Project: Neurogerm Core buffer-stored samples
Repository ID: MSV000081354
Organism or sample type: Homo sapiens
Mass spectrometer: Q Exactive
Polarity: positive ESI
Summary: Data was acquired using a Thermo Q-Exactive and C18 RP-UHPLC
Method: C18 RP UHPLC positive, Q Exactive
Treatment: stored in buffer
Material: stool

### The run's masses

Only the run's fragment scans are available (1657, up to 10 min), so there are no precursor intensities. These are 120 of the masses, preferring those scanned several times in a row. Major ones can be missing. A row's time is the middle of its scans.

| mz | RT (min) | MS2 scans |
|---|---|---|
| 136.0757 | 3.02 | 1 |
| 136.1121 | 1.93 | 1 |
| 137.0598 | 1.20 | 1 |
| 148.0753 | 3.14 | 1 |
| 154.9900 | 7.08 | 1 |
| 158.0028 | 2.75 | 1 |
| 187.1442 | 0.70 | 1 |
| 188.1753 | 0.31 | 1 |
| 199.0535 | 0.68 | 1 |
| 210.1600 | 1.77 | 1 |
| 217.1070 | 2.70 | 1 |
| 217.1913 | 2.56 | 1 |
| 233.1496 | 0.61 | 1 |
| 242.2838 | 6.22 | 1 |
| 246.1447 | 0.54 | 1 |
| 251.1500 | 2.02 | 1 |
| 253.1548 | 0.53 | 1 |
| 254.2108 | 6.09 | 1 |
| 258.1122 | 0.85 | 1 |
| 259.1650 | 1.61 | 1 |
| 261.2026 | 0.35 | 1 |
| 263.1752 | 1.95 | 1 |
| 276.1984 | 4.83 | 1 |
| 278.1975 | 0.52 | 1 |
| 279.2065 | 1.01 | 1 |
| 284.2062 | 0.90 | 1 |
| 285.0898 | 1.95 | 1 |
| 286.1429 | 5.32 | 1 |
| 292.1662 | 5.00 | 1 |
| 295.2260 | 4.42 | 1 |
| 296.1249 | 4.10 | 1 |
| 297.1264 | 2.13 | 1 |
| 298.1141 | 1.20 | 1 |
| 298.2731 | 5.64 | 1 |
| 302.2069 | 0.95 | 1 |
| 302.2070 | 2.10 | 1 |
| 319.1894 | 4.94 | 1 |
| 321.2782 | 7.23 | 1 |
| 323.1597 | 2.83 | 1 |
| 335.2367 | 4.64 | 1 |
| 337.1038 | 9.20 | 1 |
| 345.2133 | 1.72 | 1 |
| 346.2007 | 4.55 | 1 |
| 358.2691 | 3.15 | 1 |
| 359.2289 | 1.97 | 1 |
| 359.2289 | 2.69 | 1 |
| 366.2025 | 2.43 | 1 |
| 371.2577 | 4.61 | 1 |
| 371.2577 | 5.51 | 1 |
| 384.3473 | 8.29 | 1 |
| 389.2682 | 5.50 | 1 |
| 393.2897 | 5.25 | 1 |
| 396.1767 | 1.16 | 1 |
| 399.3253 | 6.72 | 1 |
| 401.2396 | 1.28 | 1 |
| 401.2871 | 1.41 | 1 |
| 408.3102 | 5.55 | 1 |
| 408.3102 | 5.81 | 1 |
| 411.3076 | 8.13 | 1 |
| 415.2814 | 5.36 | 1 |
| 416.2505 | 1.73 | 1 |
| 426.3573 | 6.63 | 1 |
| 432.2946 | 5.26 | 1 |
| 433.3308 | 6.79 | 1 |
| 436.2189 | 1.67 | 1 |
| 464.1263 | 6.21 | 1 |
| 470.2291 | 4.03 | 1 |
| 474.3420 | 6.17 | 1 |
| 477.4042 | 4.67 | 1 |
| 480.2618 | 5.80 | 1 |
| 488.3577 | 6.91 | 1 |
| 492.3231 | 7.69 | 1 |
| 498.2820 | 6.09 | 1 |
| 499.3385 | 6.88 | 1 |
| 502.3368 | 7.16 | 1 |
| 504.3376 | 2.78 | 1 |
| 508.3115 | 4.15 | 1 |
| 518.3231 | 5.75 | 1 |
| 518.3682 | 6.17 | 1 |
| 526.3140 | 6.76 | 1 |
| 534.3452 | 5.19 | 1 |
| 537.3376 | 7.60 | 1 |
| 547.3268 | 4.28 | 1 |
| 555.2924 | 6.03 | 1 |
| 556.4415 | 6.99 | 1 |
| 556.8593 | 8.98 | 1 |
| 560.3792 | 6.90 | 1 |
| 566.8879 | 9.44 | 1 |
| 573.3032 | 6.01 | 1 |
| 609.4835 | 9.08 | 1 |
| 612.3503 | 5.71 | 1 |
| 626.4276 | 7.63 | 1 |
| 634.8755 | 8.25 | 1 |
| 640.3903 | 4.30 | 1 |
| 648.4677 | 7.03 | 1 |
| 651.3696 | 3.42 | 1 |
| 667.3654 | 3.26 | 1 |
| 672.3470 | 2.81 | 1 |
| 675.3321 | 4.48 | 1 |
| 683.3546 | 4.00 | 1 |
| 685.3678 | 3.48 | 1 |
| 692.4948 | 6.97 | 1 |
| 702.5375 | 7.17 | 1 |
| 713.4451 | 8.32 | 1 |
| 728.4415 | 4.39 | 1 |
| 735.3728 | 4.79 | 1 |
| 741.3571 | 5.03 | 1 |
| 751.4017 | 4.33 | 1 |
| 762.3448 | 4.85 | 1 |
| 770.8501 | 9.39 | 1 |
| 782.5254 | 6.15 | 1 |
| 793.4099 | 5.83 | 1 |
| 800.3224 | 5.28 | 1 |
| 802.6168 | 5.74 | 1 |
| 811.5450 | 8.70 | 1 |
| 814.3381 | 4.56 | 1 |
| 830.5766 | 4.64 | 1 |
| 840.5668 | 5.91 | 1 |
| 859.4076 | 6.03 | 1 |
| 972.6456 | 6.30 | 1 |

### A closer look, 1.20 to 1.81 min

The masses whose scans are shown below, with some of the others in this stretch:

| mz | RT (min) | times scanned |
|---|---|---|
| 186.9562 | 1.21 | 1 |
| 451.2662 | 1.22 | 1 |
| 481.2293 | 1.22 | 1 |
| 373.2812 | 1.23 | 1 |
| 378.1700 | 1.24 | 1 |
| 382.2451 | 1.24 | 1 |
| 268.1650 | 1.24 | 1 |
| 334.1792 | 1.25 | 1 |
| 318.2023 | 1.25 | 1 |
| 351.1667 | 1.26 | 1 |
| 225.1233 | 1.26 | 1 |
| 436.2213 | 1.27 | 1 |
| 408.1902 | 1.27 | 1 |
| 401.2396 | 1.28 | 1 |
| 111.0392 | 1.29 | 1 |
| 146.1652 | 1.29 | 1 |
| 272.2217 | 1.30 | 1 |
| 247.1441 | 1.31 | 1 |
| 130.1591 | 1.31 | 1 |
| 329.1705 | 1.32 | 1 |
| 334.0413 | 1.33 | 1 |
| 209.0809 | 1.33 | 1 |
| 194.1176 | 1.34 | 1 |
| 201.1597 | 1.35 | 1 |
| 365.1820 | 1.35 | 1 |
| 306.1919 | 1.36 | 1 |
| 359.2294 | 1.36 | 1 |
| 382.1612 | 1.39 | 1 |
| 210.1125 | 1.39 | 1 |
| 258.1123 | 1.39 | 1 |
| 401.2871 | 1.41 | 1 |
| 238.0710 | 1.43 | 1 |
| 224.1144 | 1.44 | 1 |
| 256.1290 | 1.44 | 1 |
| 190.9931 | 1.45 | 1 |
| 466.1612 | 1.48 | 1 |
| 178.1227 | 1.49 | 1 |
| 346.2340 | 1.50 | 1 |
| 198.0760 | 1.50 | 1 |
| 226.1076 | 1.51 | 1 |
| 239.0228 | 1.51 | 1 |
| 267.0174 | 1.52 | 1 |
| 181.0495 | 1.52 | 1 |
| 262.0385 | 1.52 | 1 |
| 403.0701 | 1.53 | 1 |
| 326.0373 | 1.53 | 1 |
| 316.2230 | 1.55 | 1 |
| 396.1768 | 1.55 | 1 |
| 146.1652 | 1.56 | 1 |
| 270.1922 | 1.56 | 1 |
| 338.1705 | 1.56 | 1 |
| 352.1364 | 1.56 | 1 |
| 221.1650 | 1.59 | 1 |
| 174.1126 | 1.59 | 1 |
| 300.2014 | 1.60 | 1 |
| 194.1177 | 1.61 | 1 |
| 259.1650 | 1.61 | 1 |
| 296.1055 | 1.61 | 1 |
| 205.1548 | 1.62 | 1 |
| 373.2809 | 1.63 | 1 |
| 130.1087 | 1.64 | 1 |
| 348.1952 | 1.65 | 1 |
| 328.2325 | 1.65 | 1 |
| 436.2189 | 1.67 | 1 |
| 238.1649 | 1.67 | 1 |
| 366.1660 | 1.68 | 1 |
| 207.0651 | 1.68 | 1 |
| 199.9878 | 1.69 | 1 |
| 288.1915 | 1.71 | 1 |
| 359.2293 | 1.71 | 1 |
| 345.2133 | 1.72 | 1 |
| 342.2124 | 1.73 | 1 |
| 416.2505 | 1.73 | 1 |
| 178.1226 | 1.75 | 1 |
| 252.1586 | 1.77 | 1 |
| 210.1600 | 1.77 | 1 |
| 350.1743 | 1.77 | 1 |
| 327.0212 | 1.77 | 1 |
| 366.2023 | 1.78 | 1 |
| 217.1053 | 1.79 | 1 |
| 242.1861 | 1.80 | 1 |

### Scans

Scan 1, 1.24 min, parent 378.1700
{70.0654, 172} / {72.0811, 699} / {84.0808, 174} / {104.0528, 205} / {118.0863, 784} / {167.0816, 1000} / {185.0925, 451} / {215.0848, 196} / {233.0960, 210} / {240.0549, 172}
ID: Ion C15H28N3O6S+, likely [M+H]+ of C15H27N3O6S; structure open. A better scan would help confirm this. Estimated probability 0.75.
Candidates for C15H27N3O6S [M+H]+, with the chance of each:
- Val-Glu-Met, CSCCC(NC(=O)C(CCC(=O)O)NC(=O)C(N)C(C)C)C(=O)O (36%)
- something else (64%)
Annotated peaks:
- 233.0960: C9H17N2O3S+
- 215.0848: C9H15N2O2S+
- 185.0925: C8H13N2O3+
- 167.0816: C8H11N2O2+
- 118.0863: C5H12NO2+
- 104.0528: C4H10NS+
- 84.0808: C5H10N+
- 72.0811: C4H10N+
- 70.0654: C4H8N+

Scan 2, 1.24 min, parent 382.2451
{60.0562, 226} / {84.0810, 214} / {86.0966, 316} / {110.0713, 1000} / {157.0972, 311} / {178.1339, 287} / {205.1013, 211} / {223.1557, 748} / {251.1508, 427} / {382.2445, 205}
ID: Ion C18H32N5O4+, likely [M+H]+ of C18H31N5O4; structure open. Estimated probability 0.95. Likely class: Polypeptides.
Candidates for C18H31N5O4 [M+H]+, with the chance of each:
- CC(C)CC(NC(=O)C(CC(C)C)NC(=O)C(N)Cc1cnc[nH]1)C(=O)O (16%)
- CCC(C)C(NC(=O)C(CC(C)C)NC(=O)C(N)Cc1cnc[nH]1)C(=O)O (8%)
- CCC(C)C(NC(=O)C(NC(=O)C(N)Cc1cnc[nH]1)C(C)CC)C(=O)O (8%)
- CCC(C)C(NC(=O)C(N)Cc1cnc[nH]1)C(=O)NC(CC(C)C)C(=O)O (6%)
- something else (62%)
Annotated peaks:
- 382.2445: C18H32N5O4+ precursor
- 251.1508: C12H19N4O2+
- 223.1557: C11H19N4O+
- 178.1339: C10H16N3+
- 157.0972: C7H13N2O2+
- 110.0713: C5H8N3+
- 86.0966: C5H12N+
- 84.0810: C5H10N+

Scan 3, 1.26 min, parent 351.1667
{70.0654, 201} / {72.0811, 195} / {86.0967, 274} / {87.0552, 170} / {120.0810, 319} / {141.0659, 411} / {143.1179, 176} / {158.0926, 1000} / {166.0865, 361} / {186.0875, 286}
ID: Likely Asn-Ala-Phe, CC(NC(=O)C(N)CC(N)=O)C(=O)NC(Cc1ccccc1)C(=O)O or a close isomer (C16H22N4O5, [M+H]+). Estimated probability 0.76. Likely class: Polypeptides.
Annotated peaks:
- 186.0875: C7H12N3O3+
- 166.0865: C9H12NO2+
- 158.0926: C6H12N3O2+
- 143.1179: C7H15N2O+
- 141.0659: C6H9N2O2+
- 120.0810: C8H10N+
- 87.0552: C3H7N2O+
- 86.0967: C5H12N+
- 72.0811: C4H10N+
- 70.0654: C4H8N+

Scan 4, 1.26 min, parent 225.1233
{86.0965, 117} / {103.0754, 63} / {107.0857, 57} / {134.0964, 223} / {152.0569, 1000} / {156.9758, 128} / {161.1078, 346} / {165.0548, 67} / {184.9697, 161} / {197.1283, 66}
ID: Tentative composition C11H17N2O3+.

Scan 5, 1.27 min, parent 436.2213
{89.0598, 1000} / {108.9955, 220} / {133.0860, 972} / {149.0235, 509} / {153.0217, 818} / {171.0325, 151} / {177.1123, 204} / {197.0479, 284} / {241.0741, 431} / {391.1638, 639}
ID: Precursor loses C2H7N to 391.1638. Low-mass fragments fit 133.0860 C6H13O3+, 89.0598 C4H9O2+. Often a marker: 133.0860 (polyethylene glycol unit), 89.0598 (polyethylene glycol unit); isomers are possible.

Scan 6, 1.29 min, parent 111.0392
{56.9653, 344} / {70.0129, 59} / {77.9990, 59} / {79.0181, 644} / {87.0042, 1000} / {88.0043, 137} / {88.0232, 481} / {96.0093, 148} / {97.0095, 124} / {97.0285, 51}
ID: Unknown.

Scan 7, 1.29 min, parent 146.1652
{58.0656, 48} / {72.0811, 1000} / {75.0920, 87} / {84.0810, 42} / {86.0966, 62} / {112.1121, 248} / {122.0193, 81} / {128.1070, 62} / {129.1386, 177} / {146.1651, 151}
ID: Level 2: spermidine | C7H19N3 | [M+H]+ | NCCCCNCCCN. Class: Organonitrogen compounds.
Annotated peaks:
- 146.1651: C7H20N3+ precursor
- 129.1386: C7H17N2+
- 75.0920: C3H11N2+
- 72.0811: C4H10N+ from *CCCCN
- 58.0656: C3H8N+

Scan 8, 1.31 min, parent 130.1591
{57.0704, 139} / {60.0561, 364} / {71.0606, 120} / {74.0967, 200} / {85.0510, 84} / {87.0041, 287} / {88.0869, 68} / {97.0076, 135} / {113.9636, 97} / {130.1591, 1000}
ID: Tentative composition C8H20N+.

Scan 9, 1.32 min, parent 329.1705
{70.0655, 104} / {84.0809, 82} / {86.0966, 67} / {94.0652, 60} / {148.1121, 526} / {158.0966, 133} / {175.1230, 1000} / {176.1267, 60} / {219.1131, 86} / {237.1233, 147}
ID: Ion C15H25N2O6+, likely [M+H]+ of C15H24N2O6; structure open. Estimated probability 0.86.
Candidates for C15H24N2O6 [M+H]+, with the chance of each:
- NC(CCCCn1c(C=O)ccc1CO)C(=O)OCC(O)CO (in silico) (15%)
- something else (85%)
Annotated peaks:
- 237.1233: C12H17N2O3+
- 219.1131: C12H15N2O2+
- 175.1230: C11H15N2+
- 158.0966: C11H12N+
- 148.1121: C10H14N+
- 94.0652: C6H8N+
- 86.0966: C5H12N+
- 84.0809: C5H10N+
- 70.0655: C4H8N+

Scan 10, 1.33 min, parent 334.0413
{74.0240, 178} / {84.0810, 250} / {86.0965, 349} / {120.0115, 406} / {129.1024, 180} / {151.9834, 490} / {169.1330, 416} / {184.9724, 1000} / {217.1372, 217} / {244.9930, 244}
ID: Ion C12H16NO6S2+, likely [M+H]+ of C12H15NO6S2; structure open. Estimated probability 0.78.
Candidates for C12H15NO6S2 [M+H]+, with the chance of each:
- NC(CSSC(Cc1ccc(O)c(O)c1)C(=O)O)C(=O)O (in silico) (16%)
- something else (84%)
Annotated peaks:
- 244.9930: C9H9O4S2+
- 184.9724: C7H5O2S2+
- 151.9834: C3H6NO2S2+
- 120.0115: C3H6NO2S+
- 86.0965: C5H12N+
- 84.0810: C5H10N+
- 74.0240: C2H4NO2+

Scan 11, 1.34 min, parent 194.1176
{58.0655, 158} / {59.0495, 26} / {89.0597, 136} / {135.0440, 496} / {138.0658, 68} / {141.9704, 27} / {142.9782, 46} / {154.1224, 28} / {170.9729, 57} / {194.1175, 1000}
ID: The ion is C11H16NO2+. Estimated probability 0.99.
Candidates for C11H16NO2 [M]+, with the chance of each:
- (4-carboxyphenyl)methyl-trimethylazanium, C[N+](C)(C)Cc1ccc(C(=O)O)cc1 (15%)
- C[N+](C)(C)CC(=O)c1ccc(O)cc1 (in silico) (7%)
- something else (78%)
Annotated peaks:
- 194.1175: C11H16NO2+ precursor
- 135.0440: C8H7O2+
- 59.0495: C3H7O+
- 58.0655: C3H8N+

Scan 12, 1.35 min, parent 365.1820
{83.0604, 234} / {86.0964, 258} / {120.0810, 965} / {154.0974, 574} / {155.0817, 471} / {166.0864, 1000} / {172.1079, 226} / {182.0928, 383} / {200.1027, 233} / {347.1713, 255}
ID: Likely Gln-Ala-Phe, CC(NC(=O)C(N)CCC(N)=O)C(=O)NC(Cc1ccccc1)C(=O)O or a close isomer (C17H24N4O5, [M+H]+). Estimated probability 0.74. Likely class: Polypeptides.
Annotated peaks:
- 347.1713: C17H23N4O4+
- 200.1027: C8H14N3O3+
- 182.0928: C8H12N3O2+
- 172.1079: C7H14N3O2+
- 166.0864: C9H12NO2+
- 155.0817: C7H11N2O2+
- 154.0974: C7H12N3O+
- 120.0810: C8H10N+
- 86.0964: C5H12N+
- 83.0604: C4H7N2+

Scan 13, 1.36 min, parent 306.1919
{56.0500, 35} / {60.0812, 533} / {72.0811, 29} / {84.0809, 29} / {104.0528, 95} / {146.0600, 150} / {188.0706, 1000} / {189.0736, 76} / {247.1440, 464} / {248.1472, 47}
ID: Low-mass fragments fit 60.0812 C3H10N+.

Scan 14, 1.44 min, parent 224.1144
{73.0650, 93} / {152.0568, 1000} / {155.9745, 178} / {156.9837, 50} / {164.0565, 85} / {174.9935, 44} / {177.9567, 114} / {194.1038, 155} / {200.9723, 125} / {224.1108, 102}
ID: Ranked ion formulas (unconfirmed): C9H14N5O2+ 0.20. Precursor loses CH2O to 194.1038. Low-mass fragments fit 164.0565 C6H6N5O+, 73.0650 C4H9O+.

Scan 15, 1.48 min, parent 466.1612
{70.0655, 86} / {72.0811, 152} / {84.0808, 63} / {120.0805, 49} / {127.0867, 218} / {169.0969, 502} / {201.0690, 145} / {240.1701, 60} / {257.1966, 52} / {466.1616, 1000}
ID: Ranked ion formulas (unconfirmed): C19H29N3NaO7S+ 0.13. Low-mass fragments fit 127.0867 C6H11N2O+, 120.0805 C8H10N+, 84.0808 C5H10N+, 72.0811 C4H10N+, 70.0655 C4H8N+. Often a marker: 70.0655 (proline immonium); isomers are possible.

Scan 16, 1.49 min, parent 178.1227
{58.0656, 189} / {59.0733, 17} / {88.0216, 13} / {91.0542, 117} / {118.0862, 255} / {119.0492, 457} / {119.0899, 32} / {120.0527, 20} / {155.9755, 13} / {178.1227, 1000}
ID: The ion is C11H16NO+. Estimated probability 1.00.
Candidates for C11H16NO [M]+, with the chance of each:
- (3-formylphenyl)methyl-trimethylazanium, C[N+](C)(C)Cc1cccc(C=O)c1 (34%)
- (2-formylphenyl)methyl-trimethylazanium, C[N+](C)(C)Cc1ccccc1C=O (27%)
- trimethyl(phenacyl)azanium, C[N+](C)(C)CC(=O)c1ccccc1 (16%)
- (4-formylphenyl)methyl-trimethylazanium, C[N+](C)(C)Cc1ccc(C=O)cc1 (4%)
- something else (19%)
Annotated peaks:
- 178.1227: C11H16NO+ precursor
- 119.0492: C8H7O+
- 91.0542: C7H7+
- 58.0656: C3H8N+

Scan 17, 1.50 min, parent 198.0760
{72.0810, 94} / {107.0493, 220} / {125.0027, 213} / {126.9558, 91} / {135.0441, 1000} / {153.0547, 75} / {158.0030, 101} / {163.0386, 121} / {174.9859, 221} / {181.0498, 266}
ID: Tentative composition C9H12NO4+. Estimated probability 0.78.
Annotated peaks:
- 181.0498: C9H9O4+
- 163.0386: C9H7O3+
- 153.0547: C8H9O3+
- 135.0441: C8H7O2+
- 107.0493: C7H7O+

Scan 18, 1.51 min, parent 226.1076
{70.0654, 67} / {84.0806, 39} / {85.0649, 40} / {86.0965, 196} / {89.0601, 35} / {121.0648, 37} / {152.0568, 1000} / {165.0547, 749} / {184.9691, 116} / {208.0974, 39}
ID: Tentative composition C11H16NO4+. A better scan would help confirm this. Much of the strong signal is not assigned to this ion.

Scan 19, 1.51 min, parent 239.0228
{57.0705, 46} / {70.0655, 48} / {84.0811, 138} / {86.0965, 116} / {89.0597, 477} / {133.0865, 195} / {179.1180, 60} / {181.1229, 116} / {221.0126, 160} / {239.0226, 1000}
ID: Precursor loses H2O to 221.0126. Low-mass fragments fit 89.0597 C4H9O2+, 57.0705 C4H9+. Often a marker: 89.0597 (polyethylene glycol unit); isomers are possible.

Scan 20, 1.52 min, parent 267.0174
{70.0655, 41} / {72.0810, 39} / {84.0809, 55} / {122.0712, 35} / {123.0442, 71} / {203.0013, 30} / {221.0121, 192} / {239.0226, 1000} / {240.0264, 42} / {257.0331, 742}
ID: Precursor loses CO to 239.0226, CH2O2 to 221.0121. Low-mass fragments fit 123.0442 C7H7O2+.

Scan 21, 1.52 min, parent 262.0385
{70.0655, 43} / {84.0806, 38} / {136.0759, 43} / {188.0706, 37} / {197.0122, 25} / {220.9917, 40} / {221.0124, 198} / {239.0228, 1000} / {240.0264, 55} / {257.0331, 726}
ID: Reads as metal adduct ion. Estimated probability 0.54.

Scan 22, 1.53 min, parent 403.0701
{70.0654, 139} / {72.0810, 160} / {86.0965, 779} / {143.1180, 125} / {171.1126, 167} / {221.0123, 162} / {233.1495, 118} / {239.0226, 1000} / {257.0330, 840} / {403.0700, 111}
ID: Low-mass fragments fit 143.1180 C7H15N2O+, 86.0965 C5H12N+, 72.0810 C4H10N+, 70.0654 C4H8N+. Often a marker: 86.0965 (leucine or isoleucine immonium); isomers are possible.

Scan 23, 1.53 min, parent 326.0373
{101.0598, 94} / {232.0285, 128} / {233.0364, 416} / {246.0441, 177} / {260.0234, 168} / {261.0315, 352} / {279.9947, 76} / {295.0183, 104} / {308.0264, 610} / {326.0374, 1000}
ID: Likely Urothion, CSc1c(C(O)CO)sc2nc3nc(N)[nH]c(=O)c3nc12 (C11H11N5O3S2, [M+H]+). Estimated probability 0.76. Likely class: Pteridines and derivatives.
Candidates for C11H11N5O3S2 [M+H]+, with the chance of each:
- Urothion, CSc1c(C(O)CO)sc2nc3nc(N)[nH]c(=O)c3nc12 (76%)
- something else (24%)
Annotated peaks:
- 326.0374: C11H12N5O3S2+ precursor
- 308.0264: C11H10N5O2S2+
- 295.0183: C10H9N5O2S2+•
- 279.9947: C9H6N5O2S2+
- 261.0315: C10H7N5O2S+•
- 260.0234: C10H6N5O2S+
- 246.0441: C10H8N5OS+
- 233.0364: C9H7N5OS+•
- 232.0285: C9H6N5OS+
- 101.0598: C5H9O2+

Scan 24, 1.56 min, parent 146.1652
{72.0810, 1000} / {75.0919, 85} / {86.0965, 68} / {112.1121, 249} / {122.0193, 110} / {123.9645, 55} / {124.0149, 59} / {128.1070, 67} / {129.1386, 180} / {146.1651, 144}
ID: Neutral formula C7H19N3 ([M+H]+); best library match spermidine, SMILES NCCCCNCCCN. Compound class: Organonitrogen compounds.
Annotated peaks:
- 146.1651: C7H20N3+ precursor
- 129.1386: C7H17N2+
- 75.0919: C3H11N2+
- 72.0810: C4H10N+ from *CCCCN

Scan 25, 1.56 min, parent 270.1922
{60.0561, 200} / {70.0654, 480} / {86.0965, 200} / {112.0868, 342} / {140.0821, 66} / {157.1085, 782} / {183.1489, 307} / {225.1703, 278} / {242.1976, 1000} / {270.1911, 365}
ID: Tentatively cyclo(L-Leu-Arg), CC(C)CC1NC(=O)C(CCCNC(=N)N)NC1=O or a related isomer (C12H23N5O2, [M+H]+). Estimated probability 0.51. Likely class: Carboxylic acids and derivatives.
Annotated peaks:
- 270.1911: C12H24N5O2+ precursor
- 242.1976: C11H24N5O+
- 225.1703: C11H21N4O+
- 183.1489: C10H19N2O+
- 157.1085: C6H13N4O+
- 140.0821: C6H10N3O+
- 112.0868: C5H10N3+
- 86.0965: C5H12N+
- 70.0654: C4H8N+

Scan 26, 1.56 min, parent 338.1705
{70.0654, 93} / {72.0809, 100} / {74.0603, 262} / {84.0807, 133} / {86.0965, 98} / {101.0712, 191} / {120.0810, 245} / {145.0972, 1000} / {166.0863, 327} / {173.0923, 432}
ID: Tentatively Thr-Ala-Phe, CC(NC(=O)C(N)C(C)O)C(=O)NC(Cc1ccccc1)C(=O)O or a related isomer (C16H23N3O5, [M+H]+). Estimated probability 0.52.
Candidates for C16H23N3O5 [M+H]+, with the chance of each:
- Thr-Ala-Phe, CC(NC(=O)C(N)C(C)O)C(=O)NC(Cc1ccccc1)C(=O)O (27%)
- Ala-Thr-Phe, CC(N)C(=O)NC(C(=O)NC(Cc1ccccc1)C(=O)O)C(C)O (5%)
- something else (68%)
Annotated peaks:
- 173.0923: C7H13N2O3+
- 166.0863: C9H12NO2+
- 145.0972: C6H13N2O2+
- 120.0810: C8H10N+
- 101.0712: C4H9N2O+
- 86.0965: C5H12N+
- 84.0807: C5H10N+
- 74.0603: C3H8NO+
- 72.0809: C4H10N+
- 70.0654: C4H8N+

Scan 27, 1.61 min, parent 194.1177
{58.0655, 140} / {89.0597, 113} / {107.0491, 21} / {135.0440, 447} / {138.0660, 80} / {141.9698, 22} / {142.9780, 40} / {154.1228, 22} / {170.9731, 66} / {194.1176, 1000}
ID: The ion is C11H16NO2+. Estimated probability 0.99.
Candidates for C11H16NO2 [M]+, with the chance of each:
- (4-carboxyphenyl)methyl-trimethylazanium, C[N+](C)(C)Cc1ccc(C(=O)O)cc1 (15%)
- C[N+](C)(C)CC(=O)c1ccc(O)cc1 (in silico) (7%)
- something else (78%)
Annotated peaks:
- 194.1176: C11H16NO2+ precursor
- 135.0440: C8H7O2+
- 107.0491: C7H7O+
- 58.0655: C3H8N+

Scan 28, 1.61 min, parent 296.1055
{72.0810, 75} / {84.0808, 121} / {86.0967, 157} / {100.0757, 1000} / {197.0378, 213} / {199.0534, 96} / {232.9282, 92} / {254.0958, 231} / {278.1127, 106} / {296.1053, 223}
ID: Ranked ion formulas (unconfirmed): C13H18N3O3S+ 0.46; C21H14NO+ 0.10. Precursor loses C2H2O to 254.0958. Low-mass fragments fit 100.0757 C5H10NO+, 86.0967 C5H12N+, 84.0808 C5H10N+, 72.0810 C4H10N+. Often a marker: 86.0967 (leucine or isoleucine immonium); isomers are possible.

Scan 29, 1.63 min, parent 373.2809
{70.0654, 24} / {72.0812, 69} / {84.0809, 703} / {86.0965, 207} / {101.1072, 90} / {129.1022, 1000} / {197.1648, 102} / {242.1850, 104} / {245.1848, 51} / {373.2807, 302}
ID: Tentatively Leu-Lys-Leu, CC(C)CC(N)C(=O)NC(CCCCN)C(=O)NC(CC(C)C)C(=O)O or a related isomer (C18H36N4O4, [M+H]+). Estimated probability 0.52. Likely class: Polypeptides.
Annotated peaks:
- 373.2807: C18H37N4O4+ precursor
- 245.1848: C12H25N2O3+
- 197.1648: C11H21N2O+
- 129.1022: C6H13N2O+
- 101.1072: C5H13N2+
- 86.0965: C5H12N+
- 84.0809: C5H10N+
- 72.0812: C4H10N+

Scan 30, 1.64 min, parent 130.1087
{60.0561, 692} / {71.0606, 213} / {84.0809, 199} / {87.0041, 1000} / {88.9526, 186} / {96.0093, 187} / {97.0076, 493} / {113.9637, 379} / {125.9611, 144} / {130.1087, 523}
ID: Ion C4H12N5+, likely [M+H]+ of C4H11N5; structure open. Much of the strong signal is not assigned to this ion.

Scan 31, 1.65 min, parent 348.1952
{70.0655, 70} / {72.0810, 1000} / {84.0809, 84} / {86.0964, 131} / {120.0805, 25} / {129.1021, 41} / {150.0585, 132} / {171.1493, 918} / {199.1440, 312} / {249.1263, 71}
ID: Tentatively Val-Val-Met, CSCCC(NC(=O)C(NC(=O)C(N)C(C)C)C(C)C)C(=O)O or a related isomer (C15H29N3O4S, [M+H]+). Estimated probability 0.55.
Annotated peaks:
- 249.1263: C10H21N2O3S+
- 199.1440: C10H19N2O2+
- 171.1493: C9H19N2O+
- 150.0585: C5H12NO2S+
- 129.1021: C6H13N2O+
- 86.0964: C5H12N+
- 84.0809: C5H10N+
- 72.0810: C4H10N+
- 70.0655: C4H8N+

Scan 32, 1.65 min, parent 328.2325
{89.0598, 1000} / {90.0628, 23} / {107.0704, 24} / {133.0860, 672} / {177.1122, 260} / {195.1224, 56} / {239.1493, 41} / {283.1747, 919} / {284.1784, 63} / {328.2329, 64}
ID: Tentatively CCOCCOCCOCCOCCOCCOCCO (C14H30O7, [M+NH4]+). Estimated probability 0.63. Likely class: Organooxygen compounds.
Candidates for C14H30O7 [M+NH4]+, with the chance of each:
- CCOCCOCCOCCOCCOCCOCCO (63%)
- something else (37%)
Annotated peaks:
- 328.2329: C14H34NO7+ precursor
- 283.1747: C12H27O7+
- 239.1493: C10H23O6+
- 195.1224: C8H19O5+
- 177.1122: C8H17O4+
- 133.0860: C6H13O3+
- 89.0598: C4H9O2+

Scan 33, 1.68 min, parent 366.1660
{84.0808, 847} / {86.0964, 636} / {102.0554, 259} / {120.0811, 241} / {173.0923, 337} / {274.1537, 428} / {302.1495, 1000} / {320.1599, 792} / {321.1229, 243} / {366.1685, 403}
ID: Tentatively Glu-Ala-Phe, CC(NC(=O)C(N)CCC(=O)O)C(=O)NC(Cc1ccccc1)C(=O)O or a related isomer (C17H23N3O6, [M+H]+). Estimated probability 0.50.
Annotated peaks:
- 366.1685: C17H24N3O6+ precursor
- 320.1599: C16H22N3O4+
- 302.1495: C16H20N3O3+
- 173.0923: C7H13N2O3+
- 120.0811: C8H10N+
- 102.0554: C4H8NO2+
- 86.0964: C5H12N+
- 84.0808: C5H10N+

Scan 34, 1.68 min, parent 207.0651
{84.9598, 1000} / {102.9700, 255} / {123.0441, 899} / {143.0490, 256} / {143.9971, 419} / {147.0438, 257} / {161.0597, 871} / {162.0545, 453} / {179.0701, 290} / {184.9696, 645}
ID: Likely calcium adduct ion: CaC5H15N2O4+. A better scan would help confirm this. Estimated probability 0.78.

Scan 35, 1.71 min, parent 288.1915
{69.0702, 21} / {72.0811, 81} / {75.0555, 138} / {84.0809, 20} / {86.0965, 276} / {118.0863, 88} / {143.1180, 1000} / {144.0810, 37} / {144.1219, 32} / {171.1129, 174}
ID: Ion C13H26N3O4+, likely [M+H]+ of C13H25N3O4; structure open. Estimated probability 0.98.
Candidates for C13H25N3O4 [M+H]+, with the chance of each:
- Gly-Ile-Val, CCC(C)C(NC(=O)CN)C(=O)NC(C(=O)O)C(C)C (23%)
- Gly-Leu-Val, CC(C)CC(NC(=O)CN)C(=O)NC(C(=O)O)C(C)C (7%)
- something else (70%)
Annotated peaks:
- 171.1129: C8H15N2O2+
- 143.1180: C7H15N2O+
- 118.0863: C5H12NO2+
- 86.0965: C5H12N+
- 75.0555: C2H7N2O+
- 72.0811: C4H10N+

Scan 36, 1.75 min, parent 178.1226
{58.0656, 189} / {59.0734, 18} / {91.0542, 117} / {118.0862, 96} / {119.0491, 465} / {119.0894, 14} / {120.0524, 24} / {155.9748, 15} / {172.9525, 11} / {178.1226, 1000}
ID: The ion is C11H16NO+. Estimated probability 1.00. Likely class: Benzene and substituted derivatives.
Candidates for C11H16NO [M]+, with the chance of each:
- (3-formylphenyl)methyl-trimethylazanium, C[N+](C)(C)Cc1cccc(C=O)c1 (34%)
- (2-formylphenyl)methyl-trimethylazanium, C[N+](C)(C)Cc1ccccc1C=O (27%)
- trimethyl(phenacyl)azanium, C[N+](C)(C)CC(=O)c1ccccc1 (16%)
- (4-formylphenyl)methyl-trimethylazanium, C[N+](C)(C)Cc1ccc(C=O)cc1 (4%)
- something else (19%)
Annotated peaks:
- 178.1226: C11H16NO+ precursor
- 119.0491: C8H7O+
- 91.0542: C7H7+
- 58.0656: C3H8N+

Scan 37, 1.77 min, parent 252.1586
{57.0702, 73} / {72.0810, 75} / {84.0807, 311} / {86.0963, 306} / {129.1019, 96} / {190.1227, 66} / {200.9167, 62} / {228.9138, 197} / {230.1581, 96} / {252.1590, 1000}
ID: Tentative composition C14H22NO3+. This ion alone may not settle the call. Estimated probability 0.71.
Annotated peaks:
- 252.1590: C14H22NO3+ precursor
- 190.1227: C12H16NO+
- 86.0963: C5H12N+
- 84.0807: C5H10N+
- 72.0810: C4H10N+
- 57.0702: C4H9+

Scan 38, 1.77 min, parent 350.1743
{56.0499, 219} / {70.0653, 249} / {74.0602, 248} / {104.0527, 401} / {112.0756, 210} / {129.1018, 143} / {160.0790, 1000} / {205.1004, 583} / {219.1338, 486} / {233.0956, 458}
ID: Tentatively Met-Thr-Val, CSCCC(N)C(=O)NC(C(=O)NC(C(=O)O)C(C)C)C(C)O or a related isomer (C14H27N3O5S, [M+H]+). Estimated probability 0.61.
Annotated peaks:
- 233.0956: C9H17N2O3S+
- 219.1338: C9H19N2O4+
- 205.1004: C8H17N2O2S+
- 160.0790: C7H14NOS+
- 129.1018: C6H13N2O+
- 112.0756: C6H10NO+
- 104.0527: C4H10NS+
- 74.0602: C3H8NO+
- 70.0653: C4H8N+
- 56.0499: C3H6N+

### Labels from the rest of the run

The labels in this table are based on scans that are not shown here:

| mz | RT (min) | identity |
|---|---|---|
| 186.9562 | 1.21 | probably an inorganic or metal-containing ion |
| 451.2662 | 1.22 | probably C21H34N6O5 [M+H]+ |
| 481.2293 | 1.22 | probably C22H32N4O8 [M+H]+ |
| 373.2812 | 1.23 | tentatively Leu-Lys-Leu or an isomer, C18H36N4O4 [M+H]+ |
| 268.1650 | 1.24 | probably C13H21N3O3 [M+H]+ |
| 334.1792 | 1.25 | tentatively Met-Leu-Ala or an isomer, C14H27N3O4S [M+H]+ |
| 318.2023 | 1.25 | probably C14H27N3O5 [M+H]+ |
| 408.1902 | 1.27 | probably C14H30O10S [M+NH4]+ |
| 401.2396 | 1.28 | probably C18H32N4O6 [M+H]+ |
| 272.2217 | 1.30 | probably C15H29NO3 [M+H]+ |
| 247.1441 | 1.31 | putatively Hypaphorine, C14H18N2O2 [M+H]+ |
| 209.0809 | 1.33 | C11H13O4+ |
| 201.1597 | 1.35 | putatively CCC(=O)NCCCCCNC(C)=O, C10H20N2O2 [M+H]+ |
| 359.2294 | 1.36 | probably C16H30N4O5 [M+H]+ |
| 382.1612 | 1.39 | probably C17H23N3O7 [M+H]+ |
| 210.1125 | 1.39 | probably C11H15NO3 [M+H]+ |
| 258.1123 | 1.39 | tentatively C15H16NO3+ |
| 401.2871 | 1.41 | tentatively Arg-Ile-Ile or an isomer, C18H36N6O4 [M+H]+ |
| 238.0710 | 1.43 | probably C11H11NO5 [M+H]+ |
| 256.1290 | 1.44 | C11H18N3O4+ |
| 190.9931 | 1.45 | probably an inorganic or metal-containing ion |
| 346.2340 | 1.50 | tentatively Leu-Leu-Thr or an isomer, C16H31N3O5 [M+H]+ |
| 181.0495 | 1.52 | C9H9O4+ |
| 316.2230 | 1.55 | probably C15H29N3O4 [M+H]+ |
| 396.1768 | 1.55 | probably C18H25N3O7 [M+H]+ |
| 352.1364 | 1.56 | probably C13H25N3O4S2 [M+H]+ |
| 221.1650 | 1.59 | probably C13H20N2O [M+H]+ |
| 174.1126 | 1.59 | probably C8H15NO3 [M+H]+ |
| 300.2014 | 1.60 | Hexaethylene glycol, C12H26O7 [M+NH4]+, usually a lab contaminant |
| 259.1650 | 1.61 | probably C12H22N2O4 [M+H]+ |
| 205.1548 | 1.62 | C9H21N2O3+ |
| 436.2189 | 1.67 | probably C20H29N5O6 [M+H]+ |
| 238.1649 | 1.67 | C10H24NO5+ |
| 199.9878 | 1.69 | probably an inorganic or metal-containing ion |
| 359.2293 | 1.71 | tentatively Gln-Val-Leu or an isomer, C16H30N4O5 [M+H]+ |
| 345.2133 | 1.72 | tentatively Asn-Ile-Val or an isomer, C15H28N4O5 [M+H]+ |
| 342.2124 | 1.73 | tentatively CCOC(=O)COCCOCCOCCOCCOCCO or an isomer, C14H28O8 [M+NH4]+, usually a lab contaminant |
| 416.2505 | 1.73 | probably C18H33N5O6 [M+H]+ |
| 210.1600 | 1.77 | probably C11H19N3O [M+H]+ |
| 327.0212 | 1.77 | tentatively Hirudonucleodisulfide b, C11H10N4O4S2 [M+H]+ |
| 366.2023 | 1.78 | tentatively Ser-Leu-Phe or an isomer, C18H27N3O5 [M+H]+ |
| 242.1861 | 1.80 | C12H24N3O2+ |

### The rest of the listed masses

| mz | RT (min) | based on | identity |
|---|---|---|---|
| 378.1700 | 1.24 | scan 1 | probably C15H27N3O6S [M+H]+ |
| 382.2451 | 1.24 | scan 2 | probably C18H31N5O4 [M+H]+ |
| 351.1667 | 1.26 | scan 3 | likely Asn-Ala-Phe or an isomer, C16H22N4O5 [M+H]+ |
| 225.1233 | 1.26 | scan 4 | tentatively C11H17N2O3+ |
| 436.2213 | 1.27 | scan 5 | unassigned |
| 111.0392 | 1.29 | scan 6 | unassigned |
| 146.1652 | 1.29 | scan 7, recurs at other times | putatively spermidine, C7H19N3 [M+H]+ (perhaps background, or a peak's tail) |
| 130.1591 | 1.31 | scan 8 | tentatively C8H20N+ |
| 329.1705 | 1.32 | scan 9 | probably C15H24N2O6 [M+H]+ |
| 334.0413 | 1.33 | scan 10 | probably C12H15NO6S2 [M+H]+ |
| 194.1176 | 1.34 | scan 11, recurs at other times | C11H16NO2+ (perhaps background, or a peak's tail) |
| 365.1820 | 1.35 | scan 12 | likely Gln-Ala-Phe or an isomer, C17H24N4O5 [M+H]+ |
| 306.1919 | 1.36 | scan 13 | unassigned |
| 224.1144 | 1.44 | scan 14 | unassigned |
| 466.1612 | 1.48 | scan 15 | unassigned |
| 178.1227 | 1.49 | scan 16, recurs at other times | C11H16NO+ (perhaps background, or a peak's tail) |
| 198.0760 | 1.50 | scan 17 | tentatively C9H12NO4+ |
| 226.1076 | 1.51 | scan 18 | tentatively C11H16NO4+ (the spectrum may be mixed) |
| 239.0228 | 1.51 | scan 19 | unassigned |
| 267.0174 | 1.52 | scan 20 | unassigned |
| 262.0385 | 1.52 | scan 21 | probably a metal adduct ion |
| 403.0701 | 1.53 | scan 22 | unassigned |
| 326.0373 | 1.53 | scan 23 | likely Urothion, C11H11N5O3S2 [M+H]+ |
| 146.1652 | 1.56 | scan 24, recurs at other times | putatively spermidine, C7H19N3 [M+H]+ (perhaps background, or a peak's tail) |
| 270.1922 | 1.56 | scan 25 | tentatively cyclo(L-Leu-Arg) or an isomer, C12H23N5O2 [M+H]+ |
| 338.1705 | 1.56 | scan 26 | tentatively Thr-Ala-Phe or an isomer, C16H23N3O5 [M+H]+ |
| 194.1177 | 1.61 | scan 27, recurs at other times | C11H16NO2+ (perhaps background, or a peak's tail) |
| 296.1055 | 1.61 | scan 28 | unassigned |
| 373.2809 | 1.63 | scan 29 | tentatively Leu-Lys-Leu or an isomer, C18H36N4O4 [M+H]+ |
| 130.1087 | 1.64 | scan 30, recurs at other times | probably C4H11N5 [M+H]+ (the spectrum may be mixed) (perhaps background, or a peak's tail) |
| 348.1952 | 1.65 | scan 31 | tentatively Val-Val-Met or an isomer, C15H29N3O4S [M+H]+ |
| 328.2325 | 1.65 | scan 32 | tentatively CCOCCOCCOCCOCCOCCOCCO, C14H30O7 [M+NH4]+, usually a lab contaminant |
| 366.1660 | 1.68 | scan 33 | tentatively Glu-Ala-Phe or an isomer, C17H23N3O6 [M+H]+ |
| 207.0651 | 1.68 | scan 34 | probably a calcium adduct ion |
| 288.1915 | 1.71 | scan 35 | probably C13H25N3O4 [M+H]+ |
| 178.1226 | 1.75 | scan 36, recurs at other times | C11H16NO+ (perhaps background, or a peak's tail) |
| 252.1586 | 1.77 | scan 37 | tentatively C14H22NO3+ |
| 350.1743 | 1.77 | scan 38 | tentatively Met-Thr-Val or an isomer, C14H27N3O5S [M+H]+ |
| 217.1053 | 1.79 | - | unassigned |